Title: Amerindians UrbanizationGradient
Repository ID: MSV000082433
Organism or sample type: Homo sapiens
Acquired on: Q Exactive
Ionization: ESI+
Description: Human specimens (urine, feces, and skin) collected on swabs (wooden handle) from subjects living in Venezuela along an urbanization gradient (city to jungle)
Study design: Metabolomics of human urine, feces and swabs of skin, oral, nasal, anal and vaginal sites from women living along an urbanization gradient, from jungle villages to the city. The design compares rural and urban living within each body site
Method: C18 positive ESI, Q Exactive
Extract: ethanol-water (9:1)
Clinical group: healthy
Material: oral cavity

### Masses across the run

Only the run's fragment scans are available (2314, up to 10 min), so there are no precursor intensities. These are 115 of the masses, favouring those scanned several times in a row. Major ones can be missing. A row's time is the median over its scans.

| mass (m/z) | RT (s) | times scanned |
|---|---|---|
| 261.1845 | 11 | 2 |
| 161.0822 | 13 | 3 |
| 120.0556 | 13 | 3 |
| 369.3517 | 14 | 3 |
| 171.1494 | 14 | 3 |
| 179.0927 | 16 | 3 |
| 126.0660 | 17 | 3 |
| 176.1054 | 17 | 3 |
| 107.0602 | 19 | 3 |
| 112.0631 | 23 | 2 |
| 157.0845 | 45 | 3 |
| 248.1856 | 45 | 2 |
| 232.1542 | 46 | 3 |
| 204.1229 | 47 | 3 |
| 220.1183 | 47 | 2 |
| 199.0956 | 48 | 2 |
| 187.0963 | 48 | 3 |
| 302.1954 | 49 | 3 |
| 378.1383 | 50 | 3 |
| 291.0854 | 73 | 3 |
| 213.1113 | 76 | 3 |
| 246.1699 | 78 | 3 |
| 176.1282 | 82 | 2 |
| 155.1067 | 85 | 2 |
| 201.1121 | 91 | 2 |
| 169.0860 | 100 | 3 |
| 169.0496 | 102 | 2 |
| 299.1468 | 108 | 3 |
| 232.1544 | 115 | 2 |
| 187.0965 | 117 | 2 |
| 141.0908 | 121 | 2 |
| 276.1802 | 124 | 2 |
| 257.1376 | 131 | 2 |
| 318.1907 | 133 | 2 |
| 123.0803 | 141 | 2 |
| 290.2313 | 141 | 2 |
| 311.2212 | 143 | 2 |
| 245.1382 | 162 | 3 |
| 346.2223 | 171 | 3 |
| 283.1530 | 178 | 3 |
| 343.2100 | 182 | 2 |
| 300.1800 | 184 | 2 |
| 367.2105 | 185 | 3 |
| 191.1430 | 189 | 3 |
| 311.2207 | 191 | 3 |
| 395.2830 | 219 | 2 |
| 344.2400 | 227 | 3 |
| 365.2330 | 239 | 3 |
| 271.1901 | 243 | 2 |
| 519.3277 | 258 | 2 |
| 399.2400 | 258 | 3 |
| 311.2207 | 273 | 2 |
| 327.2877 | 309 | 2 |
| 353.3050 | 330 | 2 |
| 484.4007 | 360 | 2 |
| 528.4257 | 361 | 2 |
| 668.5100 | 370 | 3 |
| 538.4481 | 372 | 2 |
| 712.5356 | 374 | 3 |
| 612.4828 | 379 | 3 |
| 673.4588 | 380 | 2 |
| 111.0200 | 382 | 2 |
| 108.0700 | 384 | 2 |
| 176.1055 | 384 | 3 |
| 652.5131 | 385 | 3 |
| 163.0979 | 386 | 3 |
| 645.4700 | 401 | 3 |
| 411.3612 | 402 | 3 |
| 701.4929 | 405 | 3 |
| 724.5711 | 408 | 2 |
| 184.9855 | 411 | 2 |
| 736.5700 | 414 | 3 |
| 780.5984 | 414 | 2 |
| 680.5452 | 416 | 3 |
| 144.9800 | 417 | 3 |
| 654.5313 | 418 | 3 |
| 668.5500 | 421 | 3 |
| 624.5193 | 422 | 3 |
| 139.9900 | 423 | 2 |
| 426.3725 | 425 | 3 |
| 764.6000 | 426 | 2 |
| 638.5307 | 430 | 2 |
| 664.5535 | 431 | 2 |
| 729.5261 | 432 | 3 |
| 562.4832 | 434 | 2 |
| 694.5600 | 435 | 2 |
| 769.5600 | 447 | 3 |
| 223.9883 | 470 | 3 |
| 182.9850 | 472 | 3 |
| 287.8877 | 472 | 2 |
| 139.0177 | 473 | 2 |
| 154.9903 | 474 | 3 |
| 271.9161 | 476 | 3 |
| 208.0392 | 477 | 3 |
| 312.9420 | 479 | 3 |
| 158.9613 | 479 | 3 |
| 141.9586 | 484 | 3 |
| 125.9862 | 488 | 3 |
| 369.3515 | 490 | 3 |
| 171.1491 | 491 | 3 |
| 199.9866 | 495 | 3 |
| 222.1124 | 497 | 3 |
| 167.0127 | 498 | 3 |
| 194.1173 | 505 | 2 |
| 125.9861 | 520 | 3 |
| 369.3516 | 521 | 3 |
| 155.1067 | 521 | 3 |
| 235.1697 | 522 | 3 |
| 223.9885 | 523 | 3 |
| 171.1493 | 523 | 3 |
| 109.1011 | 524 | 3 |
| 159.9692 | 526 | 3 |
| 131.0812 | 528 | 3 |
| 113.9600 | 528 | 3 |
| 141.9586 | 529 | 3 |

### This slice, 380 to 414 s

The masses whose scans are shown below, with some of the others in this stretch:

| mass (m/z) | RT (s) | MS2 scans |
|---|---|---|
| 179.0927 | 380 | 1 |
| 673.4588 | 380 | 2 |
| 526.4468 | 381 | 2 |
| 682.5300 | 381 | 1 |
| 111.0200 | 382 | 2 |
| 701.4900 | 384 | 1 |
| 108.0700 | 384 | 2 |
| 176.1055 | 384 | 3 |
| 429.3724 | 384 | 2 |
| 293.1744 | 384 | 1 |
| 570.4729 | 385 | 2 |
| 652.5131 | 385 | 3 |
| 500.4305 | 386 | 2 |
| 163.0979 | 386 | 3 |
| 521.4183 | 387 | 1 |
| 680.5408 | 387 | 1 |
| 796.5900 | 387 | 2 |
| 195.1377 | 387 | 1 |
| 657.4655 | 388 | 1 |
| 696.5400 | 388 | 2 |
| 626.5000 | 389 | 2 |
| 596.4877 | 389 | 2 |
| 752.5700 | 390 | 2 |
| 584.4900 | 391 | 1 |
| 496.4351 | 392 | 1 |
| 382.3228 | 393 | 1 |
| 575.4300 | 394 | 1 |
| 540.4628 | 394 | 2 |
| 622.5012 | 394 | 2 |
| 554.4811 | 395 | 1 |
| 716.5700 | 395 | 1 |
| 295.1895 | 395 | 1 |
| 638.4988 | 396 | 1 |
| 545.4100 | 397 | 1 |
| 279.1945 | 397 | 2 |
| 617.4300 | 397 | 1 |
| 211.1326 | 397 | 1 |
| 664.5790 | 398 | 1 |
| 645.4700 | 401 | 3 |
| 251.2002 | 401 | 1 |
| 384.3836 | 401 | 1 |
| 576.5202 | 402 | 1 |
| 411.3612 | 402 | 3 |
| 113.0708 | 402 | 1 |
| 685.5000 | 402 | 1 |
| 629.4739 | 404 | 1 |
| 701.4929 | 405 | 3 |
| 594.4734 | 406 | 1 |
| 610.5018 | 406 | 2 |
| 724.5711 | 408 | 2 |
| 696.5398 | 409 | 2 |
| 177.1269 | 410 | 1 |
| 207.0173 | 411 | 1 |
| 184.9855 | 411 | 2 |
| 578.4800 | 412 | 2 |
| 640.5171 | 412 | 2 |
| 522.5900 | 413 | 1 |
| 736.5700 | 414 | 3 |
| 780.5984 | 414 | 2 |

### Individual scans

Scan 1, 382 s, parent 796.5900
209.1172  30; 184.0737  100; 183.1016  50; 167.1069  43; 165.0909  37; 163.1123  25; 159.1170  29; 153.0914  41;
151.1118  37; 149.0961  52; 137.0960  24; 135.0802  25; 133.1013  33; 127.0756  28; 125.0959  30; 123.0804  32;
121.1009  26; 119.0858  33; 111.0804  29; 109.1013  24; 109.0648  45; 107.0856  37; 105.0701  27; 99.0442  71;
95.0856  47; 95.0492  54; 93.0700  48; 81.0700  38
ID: Low-mass fragments fit 163.1123 C11H15O+, 159.1170 C12H15+, 127.0756 C7H11O2+, 119.0858 C9H11+, 109.1013 C8H13+, 107.0856 C8H11+, 105.0701 C8H9+, 99.0442 C5H7O2+, 95.0856 C7H11+, 93.0700 C7H9+, 81.0700 C6H9+. No confident formula. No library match.

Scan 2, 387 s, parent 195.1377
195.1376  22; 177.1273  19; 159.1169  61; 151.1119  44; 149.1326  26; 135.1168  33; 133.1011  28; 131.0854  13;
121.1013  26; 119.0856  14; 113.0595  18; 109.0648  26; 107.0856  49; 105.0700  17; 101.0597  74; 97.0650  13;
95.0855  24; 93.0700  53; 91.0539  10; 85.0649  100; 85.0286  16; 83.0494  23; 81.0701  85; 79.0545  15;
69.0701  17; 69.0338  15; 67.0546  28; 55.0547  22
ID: The ion is C12H19O2+.
Assigned peaks: 55.0547 C4H7+ (C8H12O2 lost); 67.0546 C5H7+ (C7H12O2 lost); 69.0338 C4H5O+ (C8H14O lost); 69.0701 C5H9+ (C7H10O2 lost); 79.0545 C6H7+ (C6H12O2 lost); 81.0701 C6H9+ (C6H10O2 lost); 83.0494 C5H7O+ (C7H12O lost); 85.0286 C4H5O2+ (C8H14 lost); 85.0649 C5H9O+ (C7H10O lost); 91.0539 C7H7+ (C5H12O2 lost); 93.0700 C7H9+ (C5H10O2 lost); 95.0855 C7H11+ (C5H8O2 lost); 97.0650 C6H9O+ (C6H10O lost); 101.0597 C5H9O2+ (C7H10 lost); 105.0700 C8H9+ (C4H10O2 lost); 107.0856 C8H11+ (C4H8O2 lost); 109.0648 C7H9O+ (C5H10O lost); 113.0595 C6H9O2+ (C6H10 lost); 119.0856 C9H11+ (C3H8O2 lost); 131.0854 C10H11+; 135.1168 C10H15+ (C2H4O2 lost); 149.1326 C11H17+ (CH2O2 lost); 159.1169 C12H15+ (2 H2O lost); 177.1273 C12H17O+ (H2O lost); 195.1376 precursor

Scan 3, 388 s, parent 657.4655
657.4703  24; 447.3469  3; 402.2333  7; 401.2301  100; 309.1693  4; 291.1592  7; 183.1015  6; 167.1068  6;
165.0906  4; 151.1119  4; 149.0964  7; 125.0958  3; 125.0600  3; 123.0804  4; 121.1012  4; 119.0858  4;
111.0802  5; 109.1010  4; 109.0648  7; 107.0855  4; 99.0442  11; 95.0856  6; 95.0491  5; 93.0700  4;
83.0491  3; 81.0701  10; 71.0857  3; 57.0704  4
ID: Likely formula C38H66O7 ([M+Na]+, ion C38H66NaO7+).
Assigned peaks: 81.0701 C6H9+; 95.0491 C6H7O+; 95.0856 C7H11+; 99.0442 C5H7O2+; 107.0855 C8H11+; 109.0648 C7H9O+; 111.0802 C7H11O+; 167.1068 C10H15O2+; 183.1015 C10H15O3+; 291.1592 C17H23O4+; 309.1693 C17H25O5+; 401.2301 C22H34NaO5+; 657.4703 precursor

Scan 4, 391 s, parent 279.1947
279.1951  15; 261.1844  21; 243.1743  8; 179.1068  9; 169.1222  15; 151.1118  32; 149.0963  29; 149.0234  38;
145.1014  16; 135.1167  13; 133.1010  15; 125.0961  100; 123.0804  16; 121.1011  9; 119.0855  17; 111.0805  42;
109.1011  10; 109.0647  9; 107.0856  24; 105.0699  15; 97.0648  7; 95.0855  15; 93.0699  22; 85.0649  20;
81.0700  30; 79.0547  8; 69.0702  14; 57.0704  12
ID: The ion is C17H27O3+.
Assigned peaks: 57.0704 C4H9+; 69.0702 C5H9+; 79.0547 C6H7+; 81.0700 C6H9+ (C11H18O3 lost); 85.0649 C5H9O+ (C12H18O2 lost); 93.0699 C7H9+ (C10H18O3 lost); 95.0855 C7H11+ (C10H16O3 lost); 97.0648 C6H9O+ (C11H18O2 lost); 105.0699 C8H9+ (C9H18O3 lost); 107.0856 C8H11+ (C9H16O3 lost); 109.0647 C7H9O+ (C10H18O2 lost); 109.1011 C8H13+ (C9H14O3 lost); 111.0805 C7H11O+ (C10H16O2 lost); 119.0855 C9H11+ (C8H16O3 lost); 135.1167 C10H15+ (C7H12O3 lost); 145.1014 C11H13+ (C6H14O3 lost); 169.1222 C10H17O2+ (C7H10O lost); 179.1068 C11H15O2+ (C6H12O lost); 243.1743 C17H23O+ (2 H2O lost); 261.1844 C17H25O2+ (H2O lost); 279.1951 precursor

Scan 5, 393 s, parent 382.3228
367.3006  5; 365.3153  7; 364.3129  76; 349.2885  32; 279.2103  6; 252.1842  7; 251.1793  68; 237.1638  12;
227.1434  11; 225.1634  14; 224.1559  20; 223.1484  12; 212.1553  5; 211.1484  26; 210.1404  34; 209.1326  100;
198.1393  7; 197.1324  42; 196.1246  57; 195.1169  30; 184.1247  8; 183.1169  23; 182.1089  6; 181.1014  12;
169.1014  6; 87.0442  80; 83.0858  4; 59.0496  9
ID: Mass differences fit H2O to 364.3129. Low-mass fragments fit 169.1014 C13H13+, 87.0442 C4H7O2+, 59.0496 C3H7O+. No confident formula. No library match.

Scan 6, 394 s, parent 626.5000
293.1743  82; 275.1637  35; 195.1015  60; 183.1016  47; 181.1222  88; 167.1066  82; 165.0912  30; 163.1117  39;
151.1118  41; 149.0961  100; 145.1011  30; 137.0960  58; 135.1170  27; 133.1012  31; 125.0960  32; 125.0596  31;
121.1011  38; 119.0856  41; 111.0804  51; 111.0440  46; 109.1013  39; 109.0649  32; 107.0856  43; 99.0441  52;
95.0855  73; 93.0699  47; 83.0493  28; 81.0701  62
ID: Tentative composition C36H68NO7+.
Assigned peaks: 81.0701 C6H9+; 83.0493 C5H7O+; 93.0699 C7H9+; 95.0855 C7H11+; 99.0441 C5H7O2+; 107.0856 C8H11+; 109.0649 C7H9O+; 109.1013 C8H13+; 111.0440 C6H7O2+; 111.0804 C7H11O+; 119.0856 C9H11+; 125.0596 C7H9O2+; 135.1170 C10H15+; 137.0960 C9H13O+; 145.1011 C11H13+; 163.1117 C11H15O+; 165.0912 C10H13O2+; 167.1066 C10H15O2+; 181.1222 C11H17O2+; 183.1016 C10H15O3+; 195.1015 C11H15O3+; 275.1637 C17H23O3+; 293.1743 C17H25O4+

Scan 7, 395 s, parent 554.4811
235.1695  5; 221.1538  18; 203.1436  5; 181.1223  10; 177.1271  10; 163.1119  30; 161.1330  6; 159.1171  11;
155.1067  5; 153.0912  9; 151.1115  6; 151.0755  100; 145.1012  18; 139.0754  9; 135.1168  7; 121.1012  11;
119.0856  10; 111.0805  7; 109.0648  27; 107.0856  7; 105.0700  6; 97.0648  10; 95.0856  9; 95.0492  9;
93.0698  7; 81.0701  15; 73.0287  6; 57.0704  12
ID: Tentative composition C33H64NO5+. Another ion of the same compound would help confirm this.
Assigned peaks: 57.0704 C4H9+; 73.0287 C3H5O2+; 81.0701 C6H9+; 93.0698 C7H9+; 95.0492 C6H7O+; 95.0856 C7H11+; 97.0648 C6H9O+; 105.0700 C8H9+; 107.0856 C8H11+; 109.0648 C7H9O+; 111.0805 C7H11O+; 119.0856 C9H11+; 135.1168 C10H15+; 139.0754 C8H11O2+; 145.1012 C11H13+; 151.0755 C9H11O2+; 155.1067 C9H15O2+; 159.1171 C12H15+; 161.1330 C12H17+; 163.1119 C11H15O+; 177.1271 C12H17O+; 181.1223 C11H17O2+; 203.1436 C14H19O+; 221.1538 C14H21O2+; 235.1695 C15H23O2+

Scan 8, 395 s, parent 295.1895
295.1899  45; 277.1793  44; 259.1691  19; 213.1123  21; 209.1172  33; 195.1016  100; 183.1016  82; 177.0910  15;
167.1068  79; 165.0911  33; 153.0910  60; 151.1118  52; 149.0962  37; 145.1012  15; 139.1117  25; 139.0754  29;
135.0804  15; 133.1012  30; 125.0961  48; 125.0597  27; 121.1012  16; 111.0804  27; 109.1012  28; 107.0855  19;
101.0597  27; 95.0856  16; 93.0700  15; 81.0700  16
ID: The ion is C17H27O4+.
Assigned peaks: 81.0700 C6H9+; 93.0700 C7H9+; 95.0856 C7H11+; 101.0597 C5H9O2+ (C12H18O2 lost); 107.0855 C8H11+ (C9H16O4 lost); 109.1012 C8H13+ (C9H14O4 lost); 111.0804 C7H11O+ (C10H16O3 lost); 125.0597 C7H9O2+ (C10H18O2 lost); 139.0754 C8H11O2+ (C9H16O2 lost); 139.1117 C9H15O+ (C8H12O3 lost); 145.1012 C11H13+ (C6H14O4 lost); 165.0911 C10H13O2+ (C7H14O2 lost); 167.1068 C10H15O2+ (C7H12O2 lost); 177.0910 C11H13O2+ (C6H14O2 lost); 183.1016 C10H15O3+ (C7H12O lost); 195.1016 C11H15O3+ (C6H12O lost); 209.1172 C12H17O3+ (C5H10O lost); 213.1123 C11H17O4+ (C6H10 lost); 259.1691 C17H23O2+ (2 H2O lost); 277.1793 C17H25O3+ (H2O lost); 295.1899 precursor

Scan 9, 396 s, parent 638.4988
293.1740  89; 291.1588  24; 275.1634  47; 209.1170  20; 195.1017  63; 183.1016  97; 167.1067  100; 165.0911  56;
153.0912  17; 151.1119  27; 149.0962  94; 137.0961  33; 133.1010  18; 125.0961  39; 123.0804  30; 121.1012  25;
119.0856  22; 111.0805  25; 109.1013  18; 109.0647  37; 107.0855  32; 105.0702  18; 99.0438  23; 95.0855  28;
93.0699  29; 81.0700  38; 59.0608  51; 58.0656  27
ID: Tentative composition C37H68NO7+.
Assigned peaks: 81.0700 C6H9+; 93.0699 C7H9+; 95.0855 C7H11+; 99.0438 C5H7O2+; 105.0702 C8H9+; 107.0855 C8H11+; 109.0647 C7H9O+; 109.1013 C8H13+; 111.0805 C7H11O+; 119.0856 C9H11+; 137.0961 C9H13O+; 165.0911 C10H13O2+; 167.1067 C10H15O2+; 183.1016 C10H15O3+; 195.1017 C11H15O3+; 209.1170 C12H17O3+; 275.1634 C17H23O3+; 291.1588 C17H23O4+; 293.1740 C17H25O4+

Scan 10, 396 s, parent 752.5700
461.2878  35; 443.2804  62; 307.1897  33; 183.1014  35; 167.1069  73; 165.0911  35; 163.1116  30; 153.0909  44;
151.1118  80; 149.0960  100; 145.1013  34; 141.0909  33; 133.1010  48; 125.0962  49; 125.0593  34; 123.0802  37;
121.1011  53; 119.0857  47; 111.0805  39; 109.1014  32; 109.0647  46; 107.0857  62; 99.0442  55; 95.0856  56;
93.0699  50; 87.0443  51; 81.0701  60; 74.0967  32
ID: Low-mass fragments fit 145.1013 C11H13+, 119.0857 C9H11+, 111.0805 C7H11O+, 109.1014 C8H13+, 107.0857 C8H11+, 99.0442 C5H7O2+, 95.0856 C7H11+, 93.0699 C7H9+, 87.0443 C4H7O2+, 81.0701 C6H9+, 74.0967 C4H12N+. No confident formula. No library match.

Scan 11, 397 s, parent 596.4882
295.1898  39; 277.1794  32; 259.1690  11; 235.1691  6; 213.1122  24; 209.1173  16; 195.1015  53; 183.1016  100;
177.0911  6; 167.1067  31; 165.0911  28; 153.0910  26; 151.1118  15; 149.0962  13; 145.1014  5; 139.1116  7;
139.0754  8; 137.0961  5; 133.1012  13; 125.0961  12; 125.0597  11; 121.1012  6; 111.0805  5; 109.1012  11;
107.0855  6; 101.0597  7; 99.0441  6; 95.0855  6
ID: Likely formula C35H62O6 ([M+NH4]+, ion C35H66NO6+).
Assigned peaks: 95.0855 C7H11+; 99.0441 C5H7O2+; 101.0597 C5H9O2+; 107.0855 C8H11+; 109.1012 C8H13+; 111.0805 C7H11O+; 125.0597 C7H9O2+; 137.0961 C9H13O+; 139.0754 C8H11O2+; 139.1116 C9H15O+; 145.1014 C11H13+; 165.0911 C10H13O2+; 167.1067 C10H15O2+; 177.0911 C11H13O2+; 183.1016 C10H15O3+; 195.1015 C11H15O3+; 209.1173 C12H17O3+; 213.1122 C11H17O4+; 235.1691 C15H23O2+; 259.1690 C17H23O2+; 277.1794 C17H25O3+; 295.1898 C17H27O4+

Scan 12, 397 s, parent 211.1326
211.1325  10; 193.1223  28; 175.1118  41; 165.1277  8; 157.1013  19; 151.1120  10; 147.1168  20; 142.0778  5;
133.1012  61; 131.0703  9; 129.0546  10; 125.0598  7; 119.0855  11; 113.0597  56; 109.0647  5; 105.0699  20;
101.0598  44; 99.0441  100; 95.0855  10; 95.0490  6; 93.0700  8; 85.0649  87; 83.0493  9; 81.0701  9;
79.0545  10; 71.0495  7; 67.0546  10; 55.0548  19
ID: The ion is C12H19O3+.
Assigned peaks: 55.0548 C4H7+ (C8H12O3 lost); 67.0546 C5H7+ (C7H12O3 lost); 71.0495 C4H7O+ (C8H12O2 lost); 79.0545 C6H7+ (C6H12O3 lost); 81.0701 C6H9+ (C6H10O3 lost); 83.0493 C5H7O+ (C7H12O2 lost); 85.0649 C5H9O+ (C7H10O2 lost); 93.0700 C7H9+ (C5H10O3 lost); 95.0490 C6H7O+ (C6H12O2 lost); 95.0855 C7H11+ (C5H8O3 lost); 99.0441 C5H7O2+ (C7H12O lost); 101.0598 C5H9O2+ (C7H10O lost); 105.0699 C8H9+ (C4H10O3 lost); 109.0647 C7H9O+ (C5H10O2 lost); 113.0597 C6H9O2+ (C6H10O lost); 119.0855 C9H11+ (C3H8O3 lost); 125.0598 C7H9O2+ (C5H10O lost); 129.0546 C6H9O3+ (C6H10 lost); 131.0703 C6H11O3+ (C6H8 lost); 147.1168 C11H15+ (CH2O2 + H2O lost); 157.1013 C12H13+ (3 H2O lost); 165.1277 C11H17O+ (CH2O2 lost); 175.1118 C12H15O+ (2 H2O lost); 193.1223 C12H17O2+ (H2O lost); 211.1325 precursor

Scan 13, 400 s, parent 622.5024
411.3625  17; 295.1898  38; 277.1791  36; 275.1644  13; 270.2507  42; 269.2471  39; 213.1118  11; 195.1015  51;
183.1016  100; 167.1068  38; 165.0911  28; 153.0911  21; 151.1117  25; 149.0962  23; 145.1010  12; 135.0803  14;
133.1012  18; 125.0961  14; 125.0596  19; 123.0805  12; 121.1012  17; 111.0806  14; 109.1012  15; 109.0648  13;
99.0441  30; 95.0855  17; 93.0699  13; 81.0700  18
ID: Low-mass fragments fit 145.1010 C11H13+, 111.0806 C7H11O+, 109.1012 C8H13+, 95.0855 C7H11+, 93.0699 C7H9+, 81.0700 C6H9+. No confident formula. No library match.

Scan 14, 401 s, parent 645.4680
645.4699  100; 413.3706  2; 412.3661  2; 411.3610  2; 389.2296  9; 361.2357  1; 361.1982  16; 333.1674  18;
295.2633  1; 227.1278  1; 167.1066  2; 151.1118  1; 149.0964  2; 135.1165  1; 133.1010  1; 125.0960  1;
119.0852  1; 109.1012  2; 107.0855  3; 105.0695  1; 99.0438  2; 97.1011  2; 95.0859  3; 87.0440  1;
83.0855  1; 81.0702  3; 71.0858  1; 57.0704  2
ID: Tentative composition C37H66NaO7+. A better scan would help confirm this.
Assigned peaks: 57.0704 C4H9+; 71.0858 C5H11+; 81.0702 C6H9+; 83.0855 C6H11+; 87.0440 C4H7O2+; 95.0859 C7H11+; 97.1011 C7H13+; 99.0438 C5H7O2+; 105.0695 C8H9+; 107.0855 C8H11+; 109.1012 C8H13+; 119.0852 C9H11+; 135.1165 C10H15+; 167.1066 C10H15O2+; 227.1278 C12H19O4+; 295.2633 C19H35O2+; 333.1674 C17H26NaO5+; 361.1982 C19H30NaO5+; 389.2296 C21H34NaO5+; 645.4699 precursor

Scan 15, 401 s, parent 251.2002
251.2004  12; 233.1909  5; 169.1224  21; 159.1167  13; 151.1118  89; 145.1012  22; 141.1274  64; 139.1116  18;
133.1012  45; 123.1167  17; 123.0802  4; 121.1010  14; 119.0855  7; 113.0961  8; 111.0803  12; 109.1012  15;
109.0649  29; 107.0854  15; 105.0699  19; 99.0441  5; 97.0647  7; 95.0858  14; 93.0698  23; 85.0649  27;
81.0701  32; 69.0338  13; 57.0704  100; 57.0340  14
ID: The ion is C16H27O2+.
Assigned peaks: 57.0340 C3H5O+ (C13H22O lost); 57.0704 C4H9+ (C12H18O2 lost); 69.0338 C4H5O+ (C12H22O lost); 81.0701 C6H9+ (C10H18O2 lost); 85.0649 C5H9O+ (C11H18O lost); 93.0698 C7H9+ (C9H18O2 lost); 95.0858 C7H11+ (C9H16O2 lost); 97.0647 C6H9O+ (C10H18O lost); 99.0441 C5H7O2+ (C11H20 lost); 105.0699 C8H9+ (C8H18O2 lost); 107.0854 C8H11+ (C8H16O2 lost); 109.0649 C7H9O+ (C9H18O lost); 109.1012 C8H13+ (C8H14O2 lost); 111.0803 C7H11O+ (C9H16O lost); 113.0961 C7H13O+ (C9H14O lost); 119.0855 C9H11+ (C7H16O2 lost); 123.1167 C9H15+ (C7H12O2 lost); 139.1116 C9H15O+ (C7H12O lost); 141.1274 C9H17O+ (C7H10O lost); 169.1224 C10H17O2+ (C6H10 lost); 233.1909 C16H25O+ (H2O lost); 251.2004 precursor

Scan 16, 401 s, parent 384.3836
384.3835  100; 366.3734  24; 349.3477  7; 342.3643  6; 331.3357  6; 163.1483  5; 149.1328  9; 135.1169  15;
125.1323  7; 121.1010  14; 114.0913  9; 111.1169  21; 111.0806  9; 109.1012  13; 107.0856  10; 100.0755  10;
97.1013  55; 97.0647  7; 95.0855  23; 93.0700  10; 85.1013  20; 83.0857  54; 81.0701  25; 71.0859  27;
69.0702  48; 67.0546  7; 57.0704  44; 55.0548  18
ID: The ion is C24H50NO2+. Class: Fatty Acyls.
Assigned peaks: 55.0548 C4H7+; 57.0704 C4H9+; 67.0546 C5H7+; 69.0702 C5H9+; 71.0859 C5H11+; 81.0701 C6H9+; 83.0857 C6H11+; 85.1013 C6H13+; 93.0700 C7H9+; 95.0855 C7H11+; 97.0647 C6H9O+; 97.1013 C7H13+; 100.0755 C5H10NO+; 107.0856 C8H11+; 109.1012 C8H13+; 111.0806 C7H11O+; 111.1169 C8H15+; 114.0913 C6H12NO+; 125.1323 C9H17+; 135.1169 C10H15+; 149.1328 C11H17+; 163.1483 C12H19+; 331.3357 C24H43+ (2 H2O + NH3 lost); 349.3477 C24H45O+ (H2O + NH3 lost); 366.3734 C24H48NO+ (H2O lost); 384.3835 precursor

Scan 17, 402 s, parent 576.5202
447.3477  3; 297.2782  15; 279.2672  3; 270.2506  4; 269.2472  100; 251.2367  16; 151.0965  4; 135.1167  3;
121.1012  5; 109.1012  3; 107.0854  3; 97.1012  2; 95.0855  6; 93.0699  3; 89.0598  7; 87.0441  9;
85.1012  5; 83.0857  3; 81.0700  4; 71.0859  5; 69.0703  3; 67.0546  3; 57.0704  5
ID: Tentative formulas, best first: C33H70NO6+ 0.77. The first would be C33H66O6 as [M+NH4]+. Under C33H70NO6+: peaks explained: 297.2782 C19H37O2+, 269.2472 C17H33O2+, 251.2367 C17H31O+, 95.0855 C7H11+, 87.0441 C4H7O2+, 85.1012 C6H13+, 81.0700 C6H9+, 71.0859 C5H11+, 57.0704 C4H9+. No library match.

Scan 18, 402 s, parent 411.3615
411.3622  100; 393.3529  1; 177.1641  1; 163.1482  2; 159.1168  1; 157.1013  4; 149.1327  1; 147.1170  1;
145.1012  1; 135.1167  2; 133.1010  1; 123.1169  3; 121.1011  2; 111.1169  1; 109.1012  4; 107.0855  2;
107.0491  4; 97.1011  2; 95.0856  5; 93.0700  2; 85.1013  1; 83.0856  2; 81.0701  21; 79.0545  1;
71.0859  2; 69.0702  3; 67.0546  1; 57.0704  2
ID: The ion is C29H47O+. Class: Steroids and steroid derivatives.
Assigned peaks: 57.0704 C4H9+; 67.0546 C5H7+; 69.0702 C5H9+; 71.0859 C5H11+; 79.0545 C6H7+; 81.0701 C6H9+; 83.0856 C6H11+; 85.1013 C6H13+; 93.0700 C7H9+; 95.0856 C7H11+; 97.1011 C7H13+; 107.0491 C7H7O+; 107.0855 C8H11+; 109.1012 C8H13+; 111.1169 C8H15+; 123.1169 C9H15+; 135.1167 C10H15+; 145.1012 C11H13+; 147.1170 C11H15+; 149.1327 C11H17+; 157.1013 C12H13+; 159.1168 C12H15+; 163.1482 C12H19+; 177.1641 C13H21+; 393.3529 C29H45+ (H2O lost); 411.3622 precursor

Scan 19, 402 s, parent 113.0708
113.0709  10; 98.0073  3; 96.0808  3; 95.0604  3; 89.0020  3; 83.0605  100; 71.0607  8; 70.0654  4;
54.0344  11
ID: The ion is C5H9N2O+.
Structure candidates for C5H8N2O [M+H]+, most likely first: 2H-pyrimidin-1-ylmethanol, OCN1C=CC=NC1 (24%); N#CCCN1COC1 (in silico) (3%); something else (73%)
Assigned peaks: 54.0344 C3H4N+ (C2H5NO lost); 70.0654 C4H8N+ (HNCO lost); 71.0607 C3H7N2+ (C2H2O lost); 83.0605 C4H7N2+ (CH2O lost); 113.0709 precursor

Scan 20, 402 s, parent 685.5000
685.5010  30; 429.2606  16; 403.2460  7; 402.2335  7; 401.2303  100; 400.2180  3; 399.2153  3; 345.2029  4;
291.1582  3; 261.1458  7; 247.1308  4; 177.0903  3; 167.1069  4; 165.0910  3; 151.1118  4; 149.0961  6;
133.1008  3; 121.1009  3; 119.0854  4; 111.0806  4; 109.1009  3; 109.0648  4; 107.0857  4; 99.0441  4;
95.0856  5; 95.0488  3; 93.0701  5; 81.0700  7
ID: Low-mass fragments fit 81.0700 C6H9+. Tentative formulas, best first: C37H69N2O9+ 0.38; C40H70NaO7+ 0.22. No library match.

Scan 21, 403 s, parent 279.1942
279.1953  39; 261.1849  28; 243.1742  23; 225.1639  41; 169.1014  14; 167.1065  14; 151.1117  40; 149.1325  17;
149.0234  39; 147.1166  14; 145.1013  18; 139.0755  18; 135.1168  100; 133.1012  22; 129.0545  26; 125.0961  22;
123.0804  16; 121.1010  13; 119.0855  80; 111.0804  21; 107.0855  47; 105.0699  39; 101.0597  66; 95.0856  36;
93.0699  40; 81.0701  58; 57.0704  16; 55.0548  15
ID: The ion is C17H27O3+.
Assigned peaks: 55.0548 C4H7+; 57.0704 C4H9+; 81.0701 C6H9+ (C11H18O3 lost); 93.0699 C7H9+ (C10H18O3 lost); 95.0856 C7H11+ (C10H16O3 lost); 101.0597 C5H9O2+ (C12H18O lost); 105.0699 C8H9+ (C9H18O3 lost); 107.0855 C8H11+ (C9H16O3 lost); 111.0804 C7H11O+ (C10H16O2 lost); 119.0855 C9H11+ (C8H16O3 lost); 129.0545 C6H9O3+ (C11H18 lost); 135.1168 C10H15+ (C7H12O3 lost); 139.0755 C8H11O2+ (C9H16O lost); 145.1013 C11H13+ (C6H14O3 lost); 147.1166 C11H15+ (C6H12O3 lost); 149.1325 C11H17+ (C6H10O3 lost); 167.1065 C10H15O2+ (C7H12O lost); 225.1639 C17H21+ (3 H2O lost); 243.1742 C17H23O+ (2 H2O lost); 261.1849 C17H25O2+ (H2O lost); 279.1953 precursor

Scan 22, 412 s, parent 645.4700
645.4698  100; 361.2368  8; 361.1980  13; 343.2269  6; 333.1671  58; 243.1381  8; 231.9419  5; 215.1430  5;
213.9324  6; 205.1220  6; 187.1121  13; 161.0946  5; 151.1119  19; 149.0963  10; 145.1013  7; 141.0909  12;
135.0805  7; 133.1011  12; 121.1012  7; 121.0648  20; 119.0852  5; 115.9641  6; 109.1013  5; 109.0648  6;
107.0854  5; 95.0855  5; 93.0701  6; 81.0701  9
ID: Likely formula C37H66O7 ([M+Na]+, ion C37H66NaO7+). Class: Fatty Acyls.
Assigned peaks: 81.0701 C6H9+; 93.0701 C7H9+; 95.0855 C7H11+; 107.0854 C8H11+; 109.0648 C7H9O+; 109.1013 C8H13+; 119.0852 C9H11+; 121.0648 C8H9O+; 141.0909 C8H13O2+; 145.1013 C11H13+; 161.0946 C9H14NaO+; 187.1121 C13H15O+; 205.1220 C13H17O2+; 215.1430 C15H19O+; 243.1381 C16H19O2+; 333.1671 C17H26NaO5+; 343.2269 C22H31O3+; 361.1980 C19H30NaO5+; 645.4698 precursor

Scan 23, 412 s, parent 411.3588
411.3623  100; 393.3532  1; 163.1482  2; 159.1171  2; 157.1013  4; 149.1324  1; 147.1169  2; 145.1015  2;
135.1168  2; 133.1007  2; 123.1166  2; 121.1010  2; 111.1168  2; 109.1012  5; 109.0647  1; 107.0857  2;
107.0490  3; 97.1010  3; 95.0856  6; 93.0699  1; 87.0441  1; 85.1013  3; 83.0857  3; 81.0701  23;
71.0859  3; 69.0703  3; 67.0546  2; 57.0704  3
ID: Likely formula C29H46O ([M+H]+, ion C29H47O+).
Structure candidates, most likely first: Stigmasta-3,5-dien-7-one, CCC(CCC(C)C1CCC2C3C(=O)C=C4C=CCCC4(C)C3CCC12C)C(C)C as [M+H]+ (32%); CCC(CCC(C)C1CCC2C3C(=O)C=C4CC(O)CCC4(C)C3CCC12C)C(C)C as [M+H-H2O]+ (6%); Stigmasta-4,6-dien-3-one, CCC(CCC(C)C1CCC2C3C=CC4=CC(=O)CCC4(C)C3CCC12C)C(C)C as [M+H]+ (4%); something else (58%)
Assigned peaks: 57.0704 C4H9+; 67.0546 C5H7+; 69.0703 C5H9+; 71.0859 C5H11+; 81.0701 C6H9+; 83.0857 C6H11+; 85.1013 C6H13+; 93.0699 C7H9+; 95.0856 C7H11+; 97.1010 C7H13+; 107.0490 C7H7O+; 107.0857 C8H11+; 109.0647 C7H9O+; 109.1012 C8H13+; 111.1168 C8H15+; 123.1166 C9H15+; 135.1168 C10H15+; 145.1015 C11H13+; 147.1169 C11H15+; 149.1324 C11H17+; 157.1013 C12H13+; 159.1171 C12H15+; 163.1482 C12H19+; 393.3532 C29H45+ (H2O lost); 411.3623 precursor

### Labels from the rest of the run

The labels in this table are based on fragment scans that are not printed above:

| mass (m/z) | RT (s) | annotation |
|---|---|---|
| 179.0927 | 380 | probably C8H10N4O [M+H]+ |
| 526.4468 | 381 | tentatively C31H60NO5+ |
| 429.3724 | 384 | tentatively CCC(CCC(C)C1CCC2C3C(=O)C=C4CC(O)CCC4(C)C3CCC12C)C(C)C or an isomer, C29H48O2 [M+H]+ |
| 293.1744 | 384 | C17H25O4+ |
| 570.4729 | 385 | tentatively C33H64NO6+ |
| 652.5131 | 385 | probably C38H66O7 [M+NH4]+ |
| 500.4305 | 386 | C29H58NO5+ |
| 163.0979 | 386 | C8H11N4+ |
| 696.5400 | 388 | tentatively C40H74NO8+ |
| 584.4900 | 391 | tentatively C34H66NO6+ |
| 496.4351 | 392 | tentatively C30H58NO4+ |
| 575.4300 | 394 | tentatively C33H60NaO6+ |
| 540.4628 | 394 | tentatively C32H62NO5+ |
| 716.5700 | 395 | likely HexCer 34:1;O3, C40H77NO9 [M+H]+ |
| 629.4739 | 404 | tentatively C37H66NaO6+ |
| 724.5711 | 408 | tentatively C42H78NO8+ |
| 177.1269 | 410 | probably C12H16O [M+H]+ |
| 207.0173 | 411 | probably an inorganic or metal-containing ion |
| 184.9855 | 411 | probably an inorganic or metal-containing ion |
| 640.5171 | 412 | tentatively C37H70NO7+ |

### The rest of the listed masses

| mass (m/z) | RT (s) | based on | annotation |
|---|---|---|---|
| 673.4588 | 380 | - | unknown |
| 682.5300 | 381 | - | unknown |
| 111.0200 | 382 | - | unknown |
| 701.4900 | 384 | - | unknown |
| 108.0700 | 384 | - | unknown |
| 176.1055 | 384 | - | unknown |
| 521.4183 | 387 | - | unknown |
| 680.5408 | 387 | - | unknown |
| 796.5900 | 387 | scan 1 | unknown |
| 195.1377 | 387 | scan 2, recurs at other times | C12H19O2+ (perhaps background, or a peak's tail) |
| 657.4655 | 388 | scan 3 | probably C38H66O7 [M+Na]+ |
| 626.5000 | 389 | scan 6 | tentatively C36H68NO7+ |
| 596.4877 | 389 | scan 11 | probably C35H62O6 [M+NH4]+ |
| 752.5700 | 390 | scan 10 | unknown |
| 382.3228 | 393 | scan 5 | unknown |
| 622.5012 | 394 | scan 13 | unknown |
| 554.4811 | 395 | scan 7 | tentatively C33H64NO5+ |
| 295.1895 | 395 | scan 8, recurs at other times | C17H27O4+ (perhaps background, or a peak's tail) |
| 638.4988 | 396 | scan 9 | tentatively C37H68NO7+ |
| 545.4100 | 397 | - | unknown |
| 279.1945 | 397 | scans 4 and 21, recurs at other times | C17H27O3+ (perhaps background, or a peak's tail) |
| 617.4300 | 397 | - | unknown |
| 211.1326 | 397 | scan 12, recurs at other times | C12H19O3+ (perhaps background, or a peak's tail) |
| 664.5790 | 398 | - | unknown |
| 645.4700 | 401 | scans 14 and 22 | probably C37H66O7 [M+Na]+ |
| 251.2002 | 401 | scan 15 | C16H27O2+ |
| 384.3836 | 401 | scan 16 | C24H50NO2+ |
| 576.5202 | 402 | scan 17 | unknown |
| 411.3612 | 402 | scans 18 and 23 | probably C29H46O [M+H]+ |
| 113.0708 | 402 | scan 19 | C5H9N2O+ |
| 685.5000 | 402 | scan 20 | unknown |
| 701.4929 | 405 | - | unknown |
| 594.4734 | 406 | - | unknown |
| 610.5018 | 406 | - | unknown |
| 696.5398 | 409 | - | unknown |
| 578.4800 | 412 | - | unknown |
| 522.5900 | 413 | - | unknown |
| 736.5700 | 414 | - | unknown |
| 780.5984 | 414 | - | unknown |